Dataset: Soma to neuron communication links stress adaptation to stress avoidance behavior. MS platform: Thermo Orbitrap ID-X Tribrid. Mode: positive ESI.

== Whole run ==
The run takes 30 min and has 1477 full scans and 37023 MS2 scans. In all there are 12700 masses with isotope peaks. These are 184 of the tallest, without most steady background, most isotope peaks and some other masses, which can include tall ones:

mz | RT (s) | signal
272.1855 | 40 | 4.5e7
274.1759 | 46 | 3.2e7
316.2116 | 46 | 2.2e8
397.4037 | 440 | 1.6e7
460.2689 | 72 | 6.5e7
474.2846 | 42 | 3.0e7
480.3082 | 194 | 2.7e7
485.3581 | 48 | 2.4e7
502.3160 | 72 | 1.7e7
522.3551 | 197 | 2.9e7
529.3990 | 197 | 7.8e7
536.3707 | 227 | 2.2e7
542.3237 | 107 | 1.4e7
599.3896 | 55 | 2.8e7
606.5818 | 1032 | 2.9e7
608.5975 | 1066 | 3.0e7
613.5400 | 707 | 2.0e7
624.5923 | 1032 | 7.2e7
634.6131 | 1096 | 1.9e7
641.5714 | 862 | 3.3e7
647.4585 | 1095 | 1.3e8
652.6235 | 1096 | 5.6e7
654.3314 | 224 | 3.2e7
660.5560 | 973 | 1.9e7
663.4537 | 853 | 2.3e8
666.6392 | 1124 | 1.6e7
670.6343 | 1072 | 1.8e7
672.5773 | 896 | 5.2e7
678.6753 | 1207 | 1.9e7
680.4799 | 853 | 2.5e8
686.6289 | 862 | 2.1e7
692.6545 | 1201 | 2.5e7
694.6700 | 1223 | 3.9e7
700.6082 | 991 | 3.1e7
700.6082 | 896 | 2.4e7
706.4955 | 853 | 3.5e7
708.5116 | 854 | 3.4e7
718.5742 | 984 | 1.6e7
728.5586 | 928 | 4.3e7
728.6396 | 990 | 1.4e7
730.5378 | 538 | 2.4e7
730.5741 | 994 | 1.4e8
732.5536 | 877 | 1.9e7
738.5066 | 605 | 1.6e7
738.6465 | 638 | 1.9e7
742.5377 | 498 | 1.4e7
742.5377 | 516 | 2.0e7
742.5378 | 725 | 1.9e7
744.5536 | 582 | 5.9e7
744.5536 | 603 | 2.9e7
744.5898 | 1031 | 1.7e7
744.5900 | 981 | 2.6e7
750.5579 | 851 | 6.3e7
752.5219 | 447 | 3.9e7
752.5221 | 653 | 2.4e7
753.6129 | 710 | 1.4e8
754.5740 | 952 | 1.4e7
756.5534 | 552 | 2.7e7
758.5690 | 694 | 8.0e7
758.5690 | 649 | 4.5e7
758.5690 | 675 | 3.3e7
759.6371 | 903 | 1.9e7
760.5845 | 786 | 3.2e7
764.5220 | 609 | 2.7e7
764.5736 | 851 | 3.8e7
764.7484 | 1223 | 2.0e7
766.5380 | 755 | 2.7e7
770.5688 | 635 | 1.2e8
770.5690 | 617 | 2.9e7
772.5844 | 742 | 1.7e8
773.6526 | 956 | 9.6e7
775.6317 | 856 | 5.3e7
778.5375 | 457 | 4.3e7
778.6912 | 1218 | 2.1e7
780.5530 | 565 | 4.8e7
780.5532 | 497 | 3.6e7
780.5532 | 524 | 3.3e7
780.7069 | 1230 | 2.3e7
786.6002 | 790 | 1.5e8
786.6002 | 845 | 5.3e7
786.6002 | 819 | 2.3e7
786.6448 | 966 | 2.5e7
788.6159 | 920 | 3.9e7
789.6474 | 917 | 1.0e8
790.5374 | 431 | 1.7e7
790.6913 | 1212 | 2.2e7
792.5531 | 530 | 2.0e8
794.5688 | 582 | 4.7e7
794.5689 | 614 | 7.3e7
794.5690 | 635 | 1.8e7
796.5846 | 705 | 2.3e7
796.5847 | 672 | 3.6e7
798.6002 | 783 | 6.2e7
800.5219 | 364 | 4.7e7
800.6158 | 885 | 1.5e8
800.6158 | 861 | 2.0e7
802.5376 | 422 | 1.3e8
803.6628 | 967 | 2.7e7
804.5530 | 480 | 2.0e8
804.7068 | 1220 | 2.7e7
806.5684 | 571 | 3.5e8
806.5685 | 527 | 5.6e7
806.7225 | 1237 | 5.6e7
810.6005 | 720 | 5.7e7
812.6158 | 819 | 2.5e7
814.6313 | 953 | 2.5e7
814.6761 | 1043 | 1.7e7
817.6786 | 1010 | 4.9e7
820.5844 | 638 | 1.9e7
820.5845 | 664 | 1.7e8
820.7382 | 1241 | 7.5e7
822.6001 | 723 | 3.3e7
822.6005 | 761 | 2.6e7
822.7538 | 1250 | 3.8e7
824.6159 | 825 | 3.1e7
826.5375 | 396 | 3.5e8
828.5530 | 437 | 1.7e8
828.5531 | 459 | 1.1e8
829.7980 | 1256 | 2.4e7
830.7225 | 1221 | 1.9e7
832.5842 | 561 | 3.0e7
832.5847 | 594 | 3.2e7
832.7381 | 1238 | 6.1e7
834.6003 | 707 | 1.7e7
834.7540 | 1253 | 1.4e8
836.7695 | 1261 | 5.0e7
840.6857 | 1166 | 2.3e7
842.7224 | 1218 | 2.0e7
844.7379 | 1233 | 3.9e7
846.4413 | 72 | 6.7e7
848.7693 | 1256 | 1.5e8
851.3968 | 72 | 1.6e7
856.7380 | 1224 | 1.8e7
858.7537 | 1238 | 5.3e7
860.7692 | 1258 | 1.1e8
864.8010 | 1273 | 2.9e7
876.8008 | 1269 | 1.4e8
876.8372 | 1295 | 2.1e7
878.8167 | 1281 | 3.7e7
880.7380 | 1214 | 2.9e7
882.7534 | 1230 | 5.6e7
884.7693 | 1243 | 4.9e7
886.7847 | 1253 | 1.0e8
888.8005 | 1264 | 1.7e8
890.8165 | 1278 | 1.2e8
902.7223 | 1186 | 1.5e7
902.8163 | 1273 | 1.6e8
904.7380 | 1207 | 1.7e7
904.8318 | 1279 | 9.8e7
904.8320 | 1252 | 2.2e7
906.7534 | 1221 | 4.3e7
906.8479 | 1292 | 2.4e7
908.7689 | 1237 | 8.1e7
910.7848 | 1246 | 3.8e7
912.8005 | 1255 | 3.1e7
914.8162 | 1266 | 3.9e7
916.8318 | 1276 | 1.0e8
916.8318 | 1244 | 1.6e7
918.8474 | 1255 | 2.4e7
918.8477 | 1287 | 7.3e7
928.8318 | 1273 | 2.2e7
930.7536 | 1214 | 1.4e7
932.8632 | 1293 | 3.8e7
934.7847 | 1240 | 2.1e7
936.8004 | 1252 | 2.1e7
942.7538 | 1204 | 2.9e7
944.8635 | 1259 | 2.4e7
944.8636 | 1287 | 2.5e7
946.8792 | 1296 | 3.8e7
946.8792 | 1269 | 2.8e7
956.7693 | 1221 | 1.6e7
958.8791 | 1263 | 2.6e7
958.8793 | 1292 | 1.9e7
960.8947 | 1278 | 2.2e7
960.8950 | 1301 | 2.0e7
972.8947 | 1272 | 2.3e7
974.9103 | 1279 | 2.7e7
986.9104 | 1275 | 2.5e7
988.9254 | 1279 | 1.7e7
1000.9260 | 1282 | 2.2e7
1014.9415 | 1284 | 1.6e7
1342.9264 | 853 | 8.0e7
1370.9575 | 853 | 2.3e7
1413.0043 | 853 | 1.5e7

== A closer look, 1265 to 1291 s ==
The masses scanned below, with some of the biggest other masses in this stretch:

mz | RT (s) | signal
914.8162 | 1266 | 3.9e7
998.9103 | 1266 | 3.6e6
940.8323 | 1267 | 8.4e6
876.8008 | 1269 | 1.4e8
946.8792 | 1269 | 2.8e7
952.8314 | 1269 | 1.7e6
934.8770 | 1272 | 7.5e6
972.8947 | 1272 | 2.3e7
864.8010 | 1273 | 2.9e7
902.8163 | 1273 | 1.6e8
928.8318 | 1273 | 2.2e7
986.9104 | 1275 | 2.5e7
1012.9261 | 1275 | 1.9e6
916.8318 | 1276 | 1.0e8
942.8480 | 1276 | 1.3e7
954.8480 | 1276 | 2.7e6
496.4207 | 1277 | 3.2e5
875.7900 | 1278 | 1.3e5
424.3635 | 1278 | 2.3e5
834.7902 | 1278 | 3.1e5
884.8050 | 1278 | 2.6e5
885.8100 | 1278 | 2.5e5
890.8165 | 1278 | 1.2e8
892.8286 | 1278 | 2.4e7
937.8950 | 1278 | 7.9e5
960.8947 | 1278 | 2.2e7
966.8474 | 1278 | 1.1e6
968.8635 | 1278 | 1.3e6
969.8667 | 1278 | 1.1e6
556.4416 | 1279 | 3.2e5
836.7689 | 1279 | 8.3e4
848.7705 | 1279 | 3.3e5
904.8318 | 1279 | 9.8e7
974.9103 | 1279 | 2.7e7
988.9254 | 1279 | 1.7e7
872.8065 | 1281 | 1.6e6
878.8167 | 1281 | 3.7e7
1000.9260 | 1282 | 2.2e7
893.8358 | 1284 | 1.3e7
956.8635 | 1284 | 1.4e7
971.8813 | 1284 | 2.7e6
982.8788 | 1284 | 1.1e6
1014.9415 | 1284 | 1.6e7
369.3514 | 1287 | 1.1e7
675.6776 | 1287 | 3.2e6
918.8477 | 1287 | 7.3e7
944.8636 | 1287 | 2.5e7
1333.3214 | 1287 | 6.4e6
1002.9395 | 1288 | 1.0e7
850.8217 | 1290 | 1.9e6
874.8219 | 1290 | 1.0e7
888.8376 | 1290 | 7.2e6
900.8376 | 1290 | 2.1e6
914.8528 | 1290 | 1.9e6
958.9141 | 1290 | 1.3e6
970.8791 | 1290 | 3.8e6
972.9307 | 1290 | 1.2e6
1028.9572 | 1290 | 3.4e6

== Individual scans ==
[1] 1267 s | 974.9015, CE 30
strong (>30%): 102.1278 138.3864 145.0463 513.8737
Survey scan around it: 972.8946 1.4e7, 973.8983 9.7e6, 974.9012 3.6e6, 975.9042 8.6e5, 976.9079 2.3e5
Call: Ion formula probably C62H118NO6+. What was isolated is the M+2 isotope of that ion. Confidence 0.65.

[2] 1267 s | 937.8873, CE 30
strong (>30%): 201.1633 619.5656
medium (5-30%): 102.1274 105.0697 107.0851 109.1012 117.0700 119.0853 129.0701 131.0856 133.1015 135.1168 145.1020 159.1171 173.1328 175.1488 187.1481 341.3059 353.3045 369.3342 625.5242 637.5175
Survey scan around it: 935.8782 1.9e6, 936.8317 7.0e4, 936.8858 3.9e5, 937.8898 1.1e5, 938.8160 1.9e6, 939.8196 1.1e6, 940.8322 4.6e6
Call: Ion formula probably C58H117N2O6+. This ion alone may not settle the call. Confidence 0.78.
Peak formulas, by exact mass:
353.3045 = C22H41O3+
201.1633 = C15H21+
187.1481 = C14H19+
173.1328 = C13H17+
159.1171 = C12H15+
135.1168 = C10H15+
133.1015 = C10H13+
131.0856 = C10H11+
129.0701 = C10H9+
119.0853 = C9H11+
117.0700 = C9H9+
109.1012 = C8H13+
107.0851 = C8H11+
105.0697 = C8H9+
102.1274 = C6H16N+

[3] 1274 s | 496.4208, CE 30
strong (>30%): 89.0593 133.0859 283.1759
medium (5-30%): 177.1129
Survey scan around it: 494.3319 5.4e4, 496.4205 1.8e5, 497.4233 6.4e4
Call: Ion C26H58NO7+, likely [M+NH4]+ of C26H54O7; structure open. Confidence 0.92. Likely class: Organooxygen compounds.

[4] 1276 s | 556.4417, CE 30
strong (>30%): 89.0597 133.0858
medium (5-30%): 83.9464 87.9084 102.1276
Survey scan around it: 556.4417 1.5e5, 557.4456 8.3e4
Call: Ion formula C28H62NO9+; adduct and structure open. Confidence 1.00.
Peak formulas, by exact mass:
133.0858 = C6H13O3+
89.0597 = C4H9O2+

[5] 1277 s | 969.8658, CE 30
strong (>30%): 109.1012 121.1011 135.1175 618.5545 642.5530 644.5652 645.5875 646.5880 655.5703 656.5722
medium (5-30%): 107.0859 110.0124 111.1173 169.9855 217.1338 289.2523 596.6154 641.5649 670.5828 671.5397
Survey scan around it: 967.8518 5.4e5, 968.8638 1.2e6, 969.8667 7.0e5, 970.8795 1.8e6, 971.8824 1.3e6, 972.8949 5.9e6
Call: Ion formula probably C62H114NO6+. What was isolated is the M+1 isotope of that ion. Confidence 0.74.

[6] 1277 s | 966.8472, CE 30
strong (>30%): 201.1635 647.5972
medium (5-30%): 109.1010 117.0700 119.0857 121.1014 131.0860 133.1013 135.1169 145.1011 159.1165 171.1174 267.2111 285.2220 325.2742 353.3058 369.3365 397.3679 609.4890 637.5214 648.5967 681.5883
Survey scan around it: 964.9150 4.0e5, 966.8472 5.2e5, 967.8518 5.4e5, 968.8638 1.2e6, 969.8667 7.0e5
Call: Ion C62H112NO6+, likely [M+NH4]+ of C62H108O6; structure open. Confidence 0.99.
Peak formulas, by exact mass:
647.5972 = C42H79O4+
397.3679 = C25H49O3+
369.3365 = C23H45O3+
267.2111 = C20H27+
201.1635 = C15H21+
171.1174 = C13H15+
159.1165 = C12H15+
145.1011 = C11H13+
135.1169 = C10H15+
133.1013 = C10H13+
131.0860 = C10H11+
121.1014 = C9H13+
119.0857 = C9H11+
117.0700 = C9H9+
109.1010 = C8H13+

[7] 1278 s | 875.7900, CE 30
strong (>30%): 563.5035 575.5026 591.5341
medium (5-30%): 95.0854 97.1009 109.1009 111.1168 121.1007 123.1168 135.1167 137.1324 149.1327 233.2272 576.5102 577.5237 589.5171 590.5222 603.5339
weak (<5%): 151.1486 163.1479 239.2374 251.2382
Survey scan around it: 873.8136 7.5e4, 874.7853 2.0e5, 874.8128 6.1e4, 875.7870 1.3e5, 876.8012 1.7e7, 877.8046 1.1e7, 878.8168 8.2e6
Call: Ion formula probably C55H104NO6+.

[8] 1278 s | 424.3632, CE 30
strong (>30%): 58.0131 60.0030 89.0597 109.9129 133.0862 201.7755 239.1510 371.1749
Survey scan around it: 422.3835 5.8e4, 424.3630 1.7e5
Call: [M+NH4]+ of C22H46O6; a weak lead is Laureth-5, CCCCCCCCCCCCOCCOCCOCCOCCOCCO or something close to it.

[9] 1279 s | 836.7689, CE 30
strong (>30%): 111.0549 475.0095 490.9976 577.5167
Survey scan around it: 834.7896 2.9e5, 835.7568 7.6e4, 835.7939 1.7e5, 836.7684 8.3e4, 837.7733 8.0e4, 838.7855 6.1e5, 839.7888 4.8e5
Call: Ion formula C52H102NO6+; adduct and structure open. This scan alone may not settle the call. Some main peaks are unassigned, so the spectrum may be mixed.

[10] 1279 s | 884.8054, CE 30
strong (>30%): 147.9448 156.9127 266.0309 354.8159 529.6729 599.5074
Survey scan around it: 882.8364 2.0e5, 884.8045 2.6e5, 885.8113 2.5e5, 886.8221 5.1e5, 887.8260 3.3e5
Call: Ion formula probably C57H106NO5+. This scan alone may not settle the call.

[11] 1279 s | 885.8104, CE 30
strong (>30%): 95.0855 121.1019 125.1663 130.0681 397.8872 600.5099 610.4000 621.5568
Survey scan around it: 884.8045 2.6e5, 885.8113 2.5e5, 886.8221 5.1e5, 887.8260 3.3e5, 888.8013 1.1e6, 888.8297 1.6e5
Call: Ion formula probably C57H106NO5+. What was isolated is the M+1 isotope of that ion.

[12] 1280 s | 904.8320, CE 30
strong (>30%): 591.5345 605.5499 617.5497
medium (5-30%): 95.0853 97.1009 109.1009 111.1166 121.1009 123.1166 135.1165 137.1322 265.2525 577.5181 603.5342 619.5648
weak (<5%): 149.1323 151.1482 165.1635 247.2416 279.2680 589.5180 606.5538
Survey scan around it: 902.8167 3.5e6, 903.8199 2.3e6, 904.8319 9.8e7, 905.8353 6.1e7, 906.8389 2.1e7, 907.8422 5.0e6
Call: Level 3: TG 54:2 | C57H106O6 | [M+NH4]+.
Peak formulas, by exact mass:
619.5648 = C40H75O4+
617.5497 = C40H73O4+
605.5499 = C39H73O4+
603.5342 = C39H71O4+
591.5345 = C38H71O4+
589.5180 = C38H69O4+
577.5181 = C37H69O4+
265.2525 = C18H33O+
149.1323 = C11H17+
137.1322 = C10H17+
135.1165 = C10H15+
123.1166 = C9H15+
121.1009 = C9H13+
111.1166 = C8H15+
109.1009 = C8H13+
97.1009 = C7H13+
95.0853 = C7H11+

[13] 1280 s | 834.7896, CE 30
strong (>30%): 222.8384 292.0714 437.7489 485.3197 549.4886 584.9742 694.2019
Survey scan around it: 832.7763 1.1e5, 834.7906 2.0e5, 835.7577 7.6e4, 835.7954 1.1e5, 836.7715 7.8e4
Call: Ion formula probably C53H104NO5+. This scan alone may not settle the call. Some main peaks are unassigned, so the spectrum may be mixed.

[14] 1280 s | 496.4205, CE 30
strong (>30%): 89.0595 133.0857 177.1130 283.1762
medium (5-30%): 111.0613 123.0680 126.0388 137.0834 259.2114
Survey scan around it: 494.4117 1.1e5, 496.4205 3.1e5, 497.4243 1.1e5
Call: Ion C26H58NO7+, likely [M+NH4]+ of C26H54O7; structure open. Confidence 0.88.

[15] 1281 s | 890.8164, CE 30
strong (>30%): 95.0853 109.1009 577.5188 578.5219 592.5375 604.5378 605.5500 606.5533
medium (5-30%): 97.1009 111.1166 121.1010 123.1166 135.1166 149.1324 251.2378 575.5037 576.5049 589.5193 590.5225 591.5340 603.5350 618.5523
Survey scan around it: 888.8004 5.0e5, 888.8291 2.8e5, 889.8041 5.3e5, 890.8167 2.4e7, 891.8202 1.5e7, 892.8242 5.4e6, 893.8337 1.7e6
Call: triacylglycerol; TG 53:2; C56H104O6; [M+NH4]+.
Peak formulas, by exact mass:
605.5500 = C39H73O4+
603.5350 = C39H71O4+
591.5340 = C38H71O4+
589.5193 = C38H69O4+
577.5188 = C37H69O4+
575.5037 = C37H67O4+
149.1324 = C11H17+
135.1166 = C10H15+
123.1166 = C9H15+
121.1010 = C9H13+
111.1166 = C8H15+
109.1009 = C8H13+
97.1009 = C7H13+
95.0853 = C7H11+

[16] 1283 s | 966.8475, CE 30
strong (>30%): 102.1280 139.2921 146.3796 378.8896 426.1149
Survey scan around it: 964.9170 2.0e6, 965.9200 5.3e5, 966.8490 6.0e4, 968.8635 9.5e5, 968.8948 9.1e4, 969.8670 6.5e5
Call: Ion formula probably C62H112NO6+. Some main peaks are unassigned, so the spectrum may be mixed.

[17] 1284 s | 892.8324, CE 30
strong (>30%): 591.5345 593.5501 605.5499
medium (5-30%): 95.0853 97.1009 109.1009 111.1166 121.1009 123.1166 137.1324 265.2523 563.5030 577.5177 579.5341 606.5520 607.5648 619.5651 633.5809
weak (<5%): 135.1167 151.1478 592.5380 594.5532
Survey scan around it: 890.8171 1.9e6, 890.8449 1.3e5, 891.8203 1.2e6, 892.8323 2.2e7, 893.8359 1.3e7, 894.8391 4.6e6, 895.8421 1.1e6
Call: Lipid: TG 53:1 (C56H106O6, [M+NH4]+).
Peak formulas, by exact mass:
633.5809 = C41H77O4+
619.5651 = C40H75O4+
607.5648 = C39H75O4+
605.5499 = C39H73O4+
593.5501 = C38H73O4+
591.5345 = C38H71O4+
579.5341 = C37H71O4+
577.5177 = C37H69O4+
563.5030 = C36H67O4+
265.2523 = C18H33O+
137.1324 = C10H17+
135.1167 = C10H15+
123.1166 = C9H15+
121.1009 = C9H13+
111.1166 = C8H15+
109.1009 = C8H13+
97.1009 = C7H13+
95.0853 = C7H11+

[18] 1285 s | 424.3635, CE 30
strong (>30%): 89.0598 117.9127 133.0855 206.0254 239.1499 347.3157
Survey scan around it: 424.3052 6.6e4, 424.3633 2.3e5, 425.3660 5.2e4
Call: [M+NH4]+ of C22H46O6; a weak lead is Laureth-5, CCCCCCCCCCCCOCCOCCOCCOCCOCCO or something close to it. Confidence 0.67. Likely class: Organooxygen compounds.
Peak formulas, by exact mass:
347.3157 = C20H43O4+ (C2H7NO2 lost)

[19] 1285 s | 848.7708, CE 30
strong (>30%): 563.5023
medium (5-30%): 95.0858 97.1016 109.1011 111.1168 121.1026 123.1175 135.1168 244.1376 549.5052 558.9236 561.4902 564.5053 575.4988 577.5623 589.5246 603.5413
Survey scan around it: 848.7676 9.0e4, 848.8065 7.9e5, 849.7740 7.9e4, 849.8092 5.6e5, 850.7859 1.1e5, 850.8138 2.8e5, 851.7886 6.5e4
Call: Ion formula probably C53H102NO6+.
Peak formulas, by exact mass:
563.5023 = C36H67O4+
135.1168 = C10H15+
123.1175 = C9H15+
111.1168 = C8H15+
109.1011 = C8H13+
97.1016 = C7H13+
95.0858 = C7H11+

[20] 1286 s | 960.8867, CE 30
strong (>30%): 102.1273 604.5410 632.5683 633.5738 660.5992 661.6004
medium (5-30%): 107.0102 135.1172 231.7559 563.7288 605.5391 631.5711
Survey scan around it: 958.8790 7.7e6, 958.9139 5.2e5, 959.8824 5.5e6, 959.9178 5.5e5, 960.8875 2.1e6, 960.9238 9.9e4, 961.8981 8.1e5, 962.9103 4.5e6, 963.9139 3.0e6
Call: Ion formula probably C61H116NO6+. What was isolated is the M+2 isotope of that ion.

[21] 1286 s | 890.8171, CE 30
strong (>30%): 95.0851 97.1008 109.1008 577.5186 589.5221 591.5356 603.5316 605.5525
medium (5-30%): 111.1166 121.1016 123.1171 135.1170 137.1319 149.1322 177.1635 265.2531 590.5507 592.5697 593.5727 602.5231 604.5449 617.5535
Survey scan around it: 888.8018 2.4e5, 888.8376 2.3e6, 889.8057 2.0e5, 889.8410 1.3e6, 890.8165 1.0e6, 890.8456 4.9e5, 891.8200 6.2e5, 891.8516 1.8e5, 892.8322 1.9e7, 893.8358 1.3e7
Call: [M+NH4]+ of TG 53:2, C56H104O6 (rule-based lipid annotation). Only the total of carbons and double bonds is known.
Peak formulas, by exact mass:
590.5507 = C38H72NO3+
577.5186 = C37H69O4+
177.1635 = C13H21+
149.1322 = C11H17+
137.1319 = C10H17+
135.1170 = C10H15+
123.1171 = C9H15+
121.1016 = C9H13+
111.1166 = C8H15+
109.1008 = C8H13+
97.1008 = C7H13+
95.0851 = C7H11+

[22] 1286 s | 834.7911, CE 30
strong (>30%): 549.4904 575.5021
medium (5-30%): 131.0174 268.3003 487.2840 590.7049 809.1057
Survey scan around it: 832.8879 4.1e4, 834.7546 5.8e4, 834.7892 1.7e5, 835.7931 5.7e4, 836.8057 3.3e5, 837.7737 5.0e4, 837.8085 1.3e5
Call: Ion formula probably C53H104NO5+. This scan alone may not settle the call.

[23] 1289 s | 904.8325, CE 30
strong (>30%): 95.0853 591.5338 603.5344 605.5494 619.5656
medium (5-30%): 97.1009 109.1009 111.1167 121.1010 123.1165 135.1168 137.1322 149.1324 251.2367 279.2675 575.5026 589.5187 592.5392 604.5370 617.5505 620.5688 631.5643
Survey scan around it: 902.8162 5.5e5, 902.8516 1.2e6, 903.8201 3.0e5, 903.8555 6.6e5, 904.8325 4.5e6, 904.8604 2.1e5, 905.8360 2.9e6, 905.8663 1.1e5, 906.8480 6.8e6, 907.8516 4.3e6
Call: Level 3: TG 54:2 | C57H106O6 | [M+NH4]+.
Peak formulas, by exact mass:
631.5643 = C41H75O4+
619.5656 = C40H75O4+
617.5505 = C40H73O4+
605.5494 = C39H73O4+
603.5344 = C39H71O4+
591.5338 = C38H71O4+
589.5187 = C38H69O4+
575.5026 = C37H67O4+
279.2675 = C19H35O+
251.2367 = C17H31O+
149.1324 = C11H17+
137.1322 = C10H17+
135.1168 = C10H15+
123.1165 = C9H15+
121.1010 = C9H13+
111.1167 = C8H15+
109.1009 = C8H13+
97.1009 = C7H13+
95.0853 = C7H11+

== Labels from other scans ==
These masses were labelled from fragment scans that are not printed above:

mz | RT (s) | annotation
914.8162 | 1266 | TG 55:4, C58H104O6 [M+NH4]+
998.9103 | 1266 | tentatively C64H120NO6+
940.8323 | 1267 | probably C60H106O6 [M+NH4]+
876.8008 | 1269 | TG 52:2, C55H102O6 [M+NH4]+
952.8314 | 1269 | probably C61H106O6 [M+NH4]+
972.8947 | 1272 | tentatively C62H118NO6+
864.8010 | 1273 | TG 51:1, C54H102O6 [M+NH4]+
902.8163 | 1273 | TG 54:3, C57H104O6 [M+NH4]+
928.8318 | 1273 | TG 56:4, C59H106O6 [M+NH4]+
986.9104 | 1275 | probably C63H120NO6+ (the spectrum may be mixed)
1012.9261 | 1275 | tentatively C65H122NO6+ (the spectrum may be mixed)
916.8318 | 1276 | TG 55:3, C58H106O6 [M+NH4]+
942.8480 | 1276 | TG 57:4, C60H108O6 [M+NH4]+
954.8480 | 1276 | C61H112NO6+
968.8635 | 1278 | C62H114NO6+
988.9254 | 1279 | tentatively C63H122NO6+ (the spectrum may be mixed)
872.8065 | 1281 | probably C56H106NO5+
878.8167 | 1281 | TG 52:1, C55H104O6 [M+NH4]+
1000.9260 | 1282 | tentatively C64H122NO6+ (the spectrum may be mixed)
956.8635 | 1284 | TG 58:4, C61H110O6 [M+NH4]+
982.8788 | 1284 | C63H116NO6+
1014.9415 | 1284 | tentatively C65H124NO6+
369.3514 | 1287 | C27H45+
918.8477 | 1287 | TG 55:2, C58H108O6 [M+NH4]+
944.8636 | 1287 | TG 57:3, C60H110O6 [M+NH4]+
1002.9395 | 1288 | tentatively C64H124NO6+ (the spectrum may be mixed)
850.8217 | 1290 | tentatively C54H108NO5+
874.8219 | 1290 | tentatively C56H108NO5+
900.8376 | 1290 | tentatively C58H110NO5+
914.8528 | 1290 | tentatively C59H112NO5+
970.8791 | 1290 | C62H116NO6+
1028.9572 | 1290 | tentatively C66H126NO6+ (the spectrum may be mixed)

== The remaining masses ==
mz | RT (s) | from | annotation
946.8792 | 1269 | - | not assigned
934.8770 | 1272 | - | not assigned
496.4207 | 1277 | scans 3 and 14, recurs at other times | probably C26H54O7 [M+NH4]+ (perhaps background, or a peak's tail)
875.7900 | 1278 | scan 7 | perhaps an isotope peak of C55H104NO6+
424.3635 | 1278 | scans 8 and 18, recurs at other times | tentatively Laureth-5 or an isomer, C22H46O6 [M+NH4]+, usually a lab contaminant (perhaps background, or a peak's tail)
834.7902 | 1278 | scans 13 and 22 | tentatively C53H104NO5+ (the spectrum may be mixed)
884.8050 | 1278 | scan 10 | tentatively C57H106NO5+
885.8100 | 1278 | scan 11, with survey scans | probably an isotope peak of 884.8050
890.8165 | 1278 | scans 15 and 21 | TG 53:2, C56H104O6 [M+NH4]+
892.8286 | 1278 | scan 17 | TG 53:1, C56H106O6 [M+NH4]+
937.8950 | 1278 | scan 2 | tentatively C58H117N2O6+
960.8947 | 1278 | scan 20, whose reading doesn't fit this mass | not assigned
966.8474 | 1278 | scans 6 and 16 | probably C62H108O6 [M+NH4]+
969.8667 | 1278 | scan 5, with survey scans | probably an isotope peak of 968.8635
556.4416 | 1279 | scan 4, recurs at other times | C28H62NO9+ (perhaps background, or a peak's tail)
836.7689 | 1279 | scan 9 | probably C52H102NO6+ (the spectrum may be mixed)
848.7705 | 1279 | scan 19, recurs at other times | tentatively C53H102NO6+ (perhaps background, or a peak's tail)
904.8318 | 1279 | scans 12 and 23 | TG 54:2, C57H106O6 [M+NH4]+
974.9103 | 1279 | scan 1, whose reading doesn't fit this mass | not assigned
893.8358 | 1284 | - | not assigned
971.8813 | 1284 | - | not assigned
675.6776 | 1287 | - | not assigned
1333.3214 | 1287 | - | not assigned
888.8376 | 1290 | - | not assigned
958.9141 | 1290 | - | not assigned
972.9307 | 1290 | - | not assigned